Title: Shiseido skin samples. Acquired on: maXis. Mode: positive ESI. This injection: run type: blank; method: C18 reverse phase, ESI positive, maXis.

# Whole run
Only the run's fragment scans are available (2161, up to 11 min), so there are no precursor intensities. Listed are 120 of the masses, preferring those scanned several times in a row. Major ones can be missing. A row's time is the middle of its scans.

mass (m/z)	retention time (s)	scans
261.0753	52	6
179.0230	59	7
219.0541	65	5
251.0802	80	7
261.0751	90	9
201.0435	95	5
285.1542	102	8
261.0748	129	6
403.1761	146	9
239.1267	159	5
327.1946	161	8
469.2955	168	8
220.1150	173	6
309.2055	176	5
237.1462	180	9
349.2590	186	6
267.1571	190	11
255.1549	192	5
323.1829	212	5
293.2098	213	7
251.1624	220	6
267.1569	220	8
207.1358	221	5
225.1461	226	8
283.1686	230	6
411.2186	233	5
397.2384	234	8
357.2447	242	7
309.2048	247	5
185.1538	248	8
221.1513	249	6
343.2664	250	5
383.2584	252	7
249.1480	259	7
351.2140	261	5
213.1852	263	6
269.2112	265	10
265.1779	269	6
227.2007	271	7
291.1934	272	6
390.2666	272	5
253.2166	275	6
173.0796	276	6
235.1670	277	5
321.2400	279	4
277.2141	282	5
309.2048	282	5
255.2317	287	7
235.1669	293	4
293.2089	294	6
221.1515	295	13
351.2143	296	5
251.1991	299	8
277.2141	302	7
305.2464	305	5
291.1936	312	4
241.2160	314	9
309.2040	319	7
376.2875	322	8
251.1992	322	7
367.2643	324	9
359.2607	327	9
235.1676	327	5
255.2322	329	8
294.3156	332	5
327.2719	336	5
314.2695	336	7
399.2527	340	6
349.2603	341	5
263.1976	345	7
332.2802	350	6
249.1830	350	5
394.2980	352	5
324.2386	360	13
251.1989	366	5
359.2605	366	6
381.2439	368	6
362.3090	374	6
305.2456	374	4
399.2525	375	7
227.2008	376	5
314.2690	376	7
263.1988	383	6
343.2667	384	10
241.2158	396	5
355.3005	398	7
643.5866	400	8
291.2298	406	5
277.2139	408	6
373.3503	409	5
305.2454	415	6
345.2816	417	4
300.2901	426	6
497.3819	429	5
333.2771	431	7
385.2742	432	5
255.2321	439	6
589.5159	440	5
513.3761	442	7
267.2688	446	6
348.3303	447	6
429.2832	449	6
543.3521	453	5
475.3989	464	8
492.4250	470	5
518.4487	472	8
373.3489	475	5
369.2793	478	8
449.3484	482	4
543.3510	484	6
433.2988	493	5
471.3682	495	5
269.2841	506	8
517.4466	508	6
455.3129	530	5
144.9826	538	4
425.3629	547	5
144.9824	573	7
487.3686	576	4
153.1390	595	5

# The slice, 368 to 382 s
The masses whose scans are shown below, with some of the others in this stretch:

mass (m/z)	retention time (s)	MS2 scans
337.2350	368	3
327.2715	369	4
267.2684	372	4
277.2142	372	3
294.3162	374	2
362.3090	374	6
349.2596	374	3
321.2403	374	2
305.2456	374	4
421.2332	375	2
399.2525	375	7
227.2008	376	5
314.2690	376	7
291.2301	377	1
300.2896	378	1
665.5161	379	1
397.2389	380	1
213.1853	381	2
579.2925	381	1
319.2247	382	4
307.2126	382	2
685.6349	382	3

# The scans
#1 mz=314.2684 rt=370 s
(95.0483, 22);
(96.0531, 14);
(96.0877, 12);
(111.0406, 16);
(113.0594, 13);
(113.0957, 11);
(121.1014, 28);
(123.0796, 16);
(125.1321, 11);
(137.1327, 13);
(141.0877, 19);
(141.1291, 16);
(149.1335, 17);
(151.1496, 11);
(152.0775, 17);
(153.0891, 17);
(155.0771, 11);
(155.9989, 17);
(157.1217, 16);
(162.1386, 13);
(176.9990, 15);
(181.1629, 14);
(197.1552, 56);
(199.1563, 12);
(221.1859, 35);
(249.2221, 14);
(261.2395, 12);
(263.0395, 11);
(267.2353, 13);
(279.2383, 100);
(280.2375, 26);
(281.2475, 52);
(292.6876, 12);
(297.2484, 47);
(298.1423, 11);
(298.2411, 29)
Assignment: Composition C18H36NO3+; not identified further. This scan alone may not settle the call.

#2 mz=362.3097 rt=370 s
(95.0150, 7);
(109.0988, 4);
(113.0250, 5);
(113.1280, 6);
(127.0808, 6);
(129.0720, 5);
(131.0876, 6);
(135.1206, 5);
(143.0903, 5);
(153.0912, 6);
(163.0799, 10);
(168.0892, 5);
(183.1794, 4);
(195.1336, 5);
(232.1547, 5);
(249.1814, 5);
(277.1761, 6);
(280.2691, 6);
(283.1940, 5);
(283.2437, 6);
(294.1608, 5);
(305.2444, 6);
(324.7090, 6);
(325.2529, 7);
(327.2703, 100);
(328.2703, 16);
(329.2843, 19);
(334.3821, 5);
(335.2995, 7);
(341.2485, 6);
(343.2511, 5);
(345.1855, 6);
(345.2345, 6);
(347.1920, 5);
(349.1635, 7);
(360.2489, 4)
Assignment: Losses from the precursor: H2O + NH3 to 327.2703. Candidate ion formulas, none certain: C23H40NO2+ 0.18.

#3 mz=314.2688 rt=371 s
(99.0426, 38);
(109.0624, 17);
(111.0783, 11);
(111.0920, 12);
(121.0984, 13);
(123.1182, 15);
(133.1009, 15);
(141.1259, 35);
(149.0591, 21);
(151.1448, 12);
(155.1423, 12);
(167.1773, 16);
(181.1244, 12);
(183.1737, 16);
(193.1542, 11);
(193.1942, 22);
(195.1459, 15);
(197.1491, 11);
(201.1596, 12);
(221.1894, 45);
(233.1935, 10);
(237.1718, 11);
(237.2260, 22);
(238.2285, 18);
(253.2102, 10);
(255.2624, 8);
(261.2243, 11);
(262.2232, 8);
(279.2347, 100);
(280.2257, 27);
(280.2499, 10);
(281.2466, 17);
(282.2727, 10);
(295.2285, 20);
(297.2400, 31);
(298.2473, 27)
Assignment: Losses from the precursor: NH3 to 297.2400. Ion formula probably C18H36NO3+. Confidence 0.85.

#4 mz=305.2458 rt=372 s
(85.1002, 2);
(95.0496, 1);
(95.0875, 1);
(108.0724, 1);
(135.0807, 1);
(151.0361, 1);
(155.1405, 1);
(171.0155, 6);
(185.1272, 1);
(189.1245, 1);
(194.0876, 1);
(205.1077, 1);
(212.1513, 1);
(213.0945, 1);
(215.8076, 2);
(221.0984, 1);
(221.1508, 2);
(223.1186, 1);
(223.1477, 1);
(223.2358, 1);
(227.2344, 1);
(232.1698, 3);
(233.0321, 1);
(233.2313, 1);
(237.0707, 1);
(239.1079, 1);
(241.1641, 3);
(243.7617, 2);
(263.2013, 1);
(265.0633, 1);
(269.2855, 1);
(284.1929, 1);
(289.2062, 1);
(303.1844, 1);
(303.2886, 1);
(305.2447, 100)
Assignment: Losses from the precursor: C3H6 to 263.2013. Ion formula probably C18H34NaO2+. Another ion of the same compound would help confirm this.

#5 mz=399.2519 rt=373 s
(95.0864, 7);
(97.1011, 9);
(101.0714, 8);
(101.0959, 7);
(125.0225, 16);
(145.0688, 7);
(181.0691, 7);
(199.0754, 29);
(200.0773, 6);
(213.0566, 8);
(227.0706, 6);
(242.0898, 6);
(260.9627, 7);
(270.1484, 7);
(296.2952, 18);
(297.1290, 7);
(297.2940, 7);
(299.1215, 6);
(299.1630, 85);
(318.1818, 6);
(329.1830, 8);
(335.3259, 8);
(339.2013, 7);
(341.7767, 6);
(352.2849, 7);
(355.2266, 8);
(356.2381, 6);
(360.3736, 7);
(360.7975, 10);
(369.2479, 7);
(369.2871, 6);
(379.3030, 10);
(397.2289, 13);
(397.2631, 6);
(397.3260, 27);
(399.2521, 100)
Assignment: [M+H]+ of C18H39O7P; a weak lead is Tri(butoxyethyl)phosphate, CCCCOCCOP(=O)(OCCOCCCC)OCCOCCCC or something close to it. Confidence 0.55.

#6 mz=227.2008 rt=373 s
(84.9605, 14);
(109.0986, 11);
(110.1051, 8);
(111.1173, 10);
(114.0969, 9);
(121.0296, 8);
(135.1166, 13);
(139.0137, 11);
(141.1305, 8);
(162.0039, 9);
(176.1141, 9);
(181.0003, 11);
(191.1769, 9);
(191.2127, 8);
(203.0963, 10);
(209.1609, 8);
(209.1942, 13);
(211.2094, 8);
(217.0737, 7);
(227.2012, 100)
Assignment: Ion formula probably C14H27O2+. This scan alone may not settle the call.

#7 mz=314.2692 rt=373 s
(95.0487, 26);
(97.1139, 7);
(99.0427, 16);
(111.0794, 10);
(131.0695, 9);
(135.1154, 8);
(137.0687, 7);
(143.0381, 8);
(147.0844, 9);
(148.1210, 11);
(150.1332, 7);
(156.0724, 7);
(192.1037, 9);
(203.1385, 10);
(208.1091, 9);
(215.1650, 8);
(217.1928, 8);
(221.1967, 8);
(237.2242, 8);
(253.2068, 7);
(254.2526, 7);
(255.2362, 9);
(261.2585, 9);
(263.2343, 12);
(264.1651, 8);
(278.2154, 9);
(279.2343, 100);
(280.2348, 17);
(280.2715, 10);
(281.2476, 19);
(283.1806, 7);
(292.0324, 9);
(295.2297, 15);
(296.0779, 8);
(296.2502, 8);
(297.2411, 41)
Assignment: Composition C18H36NO3+; not identified further. Confidence 0.96.
Candidates for C18H32O3 [M+NH4]+, with the chance of each: 3-oxo-2-pentyl-cyclopentaneoctanoic acid, CCCCCC1C(=O)CCC1CCCCCCCC(=O)O (0.20); Rhizobialide, CCCCCCC(=O)CCCCCCCC1CCC(=O)O1 (0.05); other (0.75)

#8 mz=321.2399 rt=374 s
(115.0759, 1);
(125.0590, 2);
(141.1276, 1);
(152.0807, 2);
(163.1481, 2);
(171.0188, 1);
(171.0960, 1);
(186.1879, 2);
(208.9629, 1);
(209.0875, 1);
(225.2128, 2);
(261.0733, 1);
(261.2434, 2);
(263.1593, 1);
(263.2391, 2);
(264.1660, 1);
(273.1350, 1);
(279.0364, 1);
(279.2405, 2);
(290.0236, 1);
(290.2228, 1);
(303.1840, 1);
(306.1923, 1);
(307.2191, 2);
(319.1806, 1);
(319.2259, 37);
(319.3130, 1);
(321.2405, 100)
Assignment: Ion formula probably C18H34NaO3+. Another ion of the same compound would help confirm this.

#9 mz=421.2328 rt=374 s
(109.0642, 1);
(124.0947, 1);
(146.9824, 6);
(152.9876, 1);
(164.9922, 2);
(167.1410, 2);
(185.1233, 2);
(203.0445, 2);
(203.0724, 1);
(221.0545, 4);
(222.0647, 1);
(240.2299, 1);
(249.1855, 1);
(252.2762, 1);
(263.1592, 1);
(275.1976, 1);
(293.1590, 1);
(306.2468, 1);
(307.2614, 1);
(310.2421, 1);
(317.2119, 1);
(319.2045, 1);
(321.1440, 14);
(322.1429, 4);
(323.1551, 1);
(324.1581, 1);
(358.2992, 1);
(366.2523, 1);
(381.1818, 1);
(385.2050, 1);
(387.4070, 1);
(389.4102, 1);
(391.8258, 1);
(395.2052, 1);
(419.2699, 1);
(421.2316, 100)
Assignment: Elutes with scan 5, and the two masses fit one molecule, C18H39O7P, as [M+H]+ there and [M+Na]+ here. [M+Na]+ of C18H39O7P; best candidate, uncertain: Tri(butoxyethyl)phosphate, CCCCOCCOP(=O)(OCCOCCCC)OCCOCCCC. Confidence 0.62. Likely class: Organic phosphoric acids and derivatives.
Candidates for C18H39O7P [M+Na]+, with the chance of each: Tri(butoxyethyl)phosphate, CCCCOCCOP(=O)(OCCOCCCC)OCCOCCCC (0.72); other (0.28)

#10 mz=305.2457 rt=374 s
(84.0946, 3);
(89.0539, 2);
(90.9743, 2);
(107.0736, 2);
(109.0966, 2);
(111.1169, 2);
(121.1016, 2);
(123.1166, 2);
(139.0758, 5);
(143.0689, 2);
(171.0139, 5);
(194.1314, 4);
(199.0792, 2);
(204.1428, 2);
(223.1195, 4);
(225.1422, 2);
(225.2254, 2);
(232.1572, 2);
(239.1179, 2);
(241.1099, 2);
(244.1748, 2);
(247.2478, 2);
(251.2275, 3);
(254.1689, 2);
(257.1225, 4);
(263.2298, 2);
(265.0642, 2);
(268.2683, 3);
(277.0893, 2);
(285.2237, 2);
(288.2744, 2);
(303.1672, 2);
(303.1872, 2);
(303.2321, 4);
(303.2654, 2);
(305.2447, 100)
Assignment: Composition C18H34NaO2+; not identified further. Another ion of the same compound would help confirm this.

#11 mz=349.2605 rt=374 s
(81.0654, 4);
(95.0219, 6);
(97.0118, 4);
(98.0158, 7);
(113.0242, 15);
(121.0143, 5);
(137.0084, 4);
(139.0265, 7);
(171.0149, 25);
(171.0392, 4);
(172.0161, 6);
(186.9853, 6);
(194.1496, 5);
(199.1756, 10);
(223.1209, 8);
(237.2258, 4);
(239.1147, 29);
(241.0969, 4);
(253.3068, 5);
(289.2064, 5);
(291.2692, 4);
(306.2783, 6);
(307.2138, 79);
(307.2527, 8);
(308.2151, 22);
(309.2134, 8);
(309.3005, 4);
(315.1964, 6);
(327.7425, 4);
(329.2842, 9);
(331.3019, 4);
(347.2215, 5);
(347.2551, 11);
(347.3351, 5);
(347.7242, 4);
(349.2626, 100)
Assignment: Losses from the precursor: C2H2O to 307.2527, C3H6 to 307.2138. Fragments with one fitting formula: 113.0242 C5H5O3+.

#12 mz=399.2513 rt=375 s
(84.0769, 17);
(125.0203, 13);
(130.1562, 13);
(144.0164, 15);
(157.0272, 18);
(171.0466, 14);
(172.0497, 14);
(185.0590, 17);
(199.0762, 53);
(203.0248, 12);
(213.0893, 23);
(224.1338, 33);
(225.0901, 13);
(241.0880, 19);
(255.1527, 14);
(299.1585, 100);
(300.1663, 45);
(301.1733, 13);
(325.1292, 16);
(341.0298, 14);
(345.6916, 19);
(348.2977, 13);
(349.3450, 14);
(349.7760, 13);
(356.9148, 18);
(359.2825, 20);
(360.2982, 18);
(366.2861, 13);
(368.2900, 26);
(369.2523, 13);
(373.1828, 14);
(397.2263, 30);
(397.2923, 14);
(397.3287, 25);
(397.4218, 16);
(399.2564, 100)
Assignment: Unassigned.

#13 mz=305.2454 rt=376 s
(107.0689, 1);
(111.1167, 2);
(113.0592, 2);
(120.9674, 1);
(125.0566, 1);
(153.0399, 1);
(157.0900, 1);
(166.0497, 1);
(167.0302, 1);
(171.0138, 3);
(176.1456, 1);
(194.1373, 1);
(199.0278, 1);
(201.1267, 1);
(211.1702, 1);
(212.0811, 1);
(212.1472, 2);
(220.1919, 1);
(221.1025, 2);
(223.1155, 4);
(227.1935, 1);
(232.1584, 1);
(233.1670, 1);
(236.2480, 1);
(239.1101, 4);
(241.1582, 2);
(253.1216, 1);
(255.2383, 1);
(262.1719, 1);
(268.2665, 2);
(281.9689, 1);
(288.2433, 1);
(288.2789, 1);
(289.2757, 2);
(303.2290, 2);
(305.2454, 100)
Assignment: Composition C18H34NaO2+; not identified further. Another ion of the same compound would help confirm this.

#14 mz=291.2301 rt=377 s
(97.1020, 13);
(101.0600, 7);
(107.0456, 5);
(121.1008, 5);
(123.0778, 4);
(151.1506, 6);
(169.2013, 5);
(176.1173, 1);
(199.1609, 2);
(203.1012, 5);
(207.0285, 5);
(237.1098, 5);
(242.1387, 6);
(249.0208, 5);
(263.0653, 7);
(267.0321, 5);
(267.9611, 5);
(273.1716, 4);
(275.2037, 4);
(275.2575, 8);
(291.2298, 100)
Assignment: Ion formula probably C17H32NaO2+. Another ion of the same compound would help confirm this.

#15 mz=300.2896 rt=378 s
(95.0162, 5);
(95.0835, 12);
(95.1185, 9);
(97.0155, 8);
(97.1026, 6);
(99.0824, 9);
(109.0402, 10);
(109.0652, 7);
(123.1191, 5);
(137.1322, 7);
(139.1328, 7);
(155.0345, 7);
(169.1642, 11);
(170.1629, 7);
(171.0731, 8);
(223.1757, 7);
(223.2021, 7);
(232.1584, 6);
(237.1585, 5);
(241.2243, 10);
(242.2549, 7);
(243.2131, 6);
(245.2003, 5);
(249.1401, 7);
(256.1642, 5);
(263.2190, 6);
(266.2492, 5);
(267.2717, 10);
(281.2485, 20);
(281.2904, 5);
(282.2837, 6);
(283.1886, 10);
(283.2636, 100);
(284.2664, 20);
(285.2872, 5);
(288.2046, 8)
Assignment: Composition C18H38NO2+; not identified further. Confidence 0.97.

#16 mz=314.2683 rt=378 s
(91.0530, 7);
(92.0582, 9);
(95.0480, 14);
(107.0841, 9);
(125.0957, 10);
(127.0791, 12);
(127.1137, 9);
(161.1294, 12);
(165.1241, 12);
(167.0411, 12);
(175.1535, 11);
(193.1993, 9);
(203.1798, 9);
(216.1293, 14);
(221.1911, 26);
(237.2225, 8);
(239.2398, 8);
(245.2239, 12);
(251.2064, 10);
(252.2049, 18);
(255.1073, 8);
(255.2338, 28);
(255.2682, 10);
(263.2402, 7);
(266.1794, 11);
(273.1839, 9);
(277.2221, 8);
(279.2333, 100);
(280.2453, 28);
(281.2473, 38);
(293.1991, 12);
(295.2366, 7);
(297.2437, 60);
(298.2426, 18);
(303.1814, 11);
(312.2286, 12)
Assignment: Losses from the precursor: NH3 to 297.2437, H2O + NH3 to 279.2333. Composition C18H36NO3+; not identified further.

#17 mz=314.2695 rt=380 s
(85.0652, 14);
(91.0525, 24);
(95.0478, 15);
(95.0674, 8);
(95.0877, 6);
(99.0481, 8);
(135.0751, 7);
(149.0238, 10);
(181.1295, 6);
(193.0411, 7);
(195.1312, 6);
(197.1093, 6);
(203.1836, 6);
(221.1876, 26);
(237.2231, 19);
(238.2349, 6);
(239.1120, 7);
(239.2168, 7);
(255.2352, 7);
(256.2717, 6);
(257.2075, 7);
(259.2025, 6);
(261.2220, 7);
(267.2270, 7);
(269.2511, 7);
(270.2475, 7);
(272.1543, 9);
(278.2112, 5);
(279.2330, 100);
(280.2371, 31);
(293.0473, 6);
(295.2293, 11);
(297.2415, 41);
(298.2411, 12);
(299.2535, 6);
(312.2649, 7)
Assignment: Composition C18H36NO3+; not identified further. Confidence 0.97.
Candidates for C18H32O3 [M+NH4]+, with the chance of each: 3-oxo-2-pentyl-cyclopentaneoctanoic acid, CCCCCC1C(=O)CCC1CCCCCCCC(=O)O (0.29); Rhizobialide, CCCCCCC(=O)CCCCCCCC1CCC(=O)O1 (0.06); other (0.65)

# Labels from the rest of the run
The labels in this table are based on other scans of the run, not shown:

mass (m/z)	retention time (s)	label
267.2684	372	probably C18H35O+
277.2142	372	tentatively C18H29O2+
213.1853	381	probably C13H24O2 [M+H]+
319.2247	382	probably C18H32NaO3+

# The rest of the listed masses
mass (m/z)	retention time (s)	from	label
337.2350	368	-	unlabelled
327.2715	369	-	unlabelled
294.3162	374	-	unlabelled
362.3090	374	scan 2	unlabelled
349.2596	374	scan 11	unlabelled
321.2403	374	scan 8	tentatively C18H34NaO3+
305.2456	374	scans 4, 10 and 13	tentatively C18H34NaO2+
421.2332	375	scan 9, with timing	probably [M+Na]+ of the molecule that gives 399.2525 (tentatively Tri(butoxyethyl)phosphate or an isomer), usually a lab contaminant
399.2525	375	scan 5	tentatively Tri(butoxyethyl)phosphate or an isomer, C18H39O7P [M+H]+, usually a lab contaminant
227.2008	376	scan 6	tentatively C14H27O2+
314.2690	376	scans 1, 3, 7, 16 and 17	probably C18H36NO3+
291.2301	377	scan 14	tentatively C17H32NaO2+
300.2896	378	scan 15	C18H38NO2+
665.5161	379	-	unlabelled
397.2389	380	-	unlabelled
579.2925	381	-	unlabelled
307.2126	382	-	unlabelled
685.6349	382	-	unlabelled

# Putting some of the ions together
- At 375 s, 2 masses probably come from one molecule, tentatively Tri(butoxyethyl)phosphate or an isomer (C18H39O7P), usually a lab contaminant: 399.2525 [M+H]+ and 421.2332 [M+Na]+.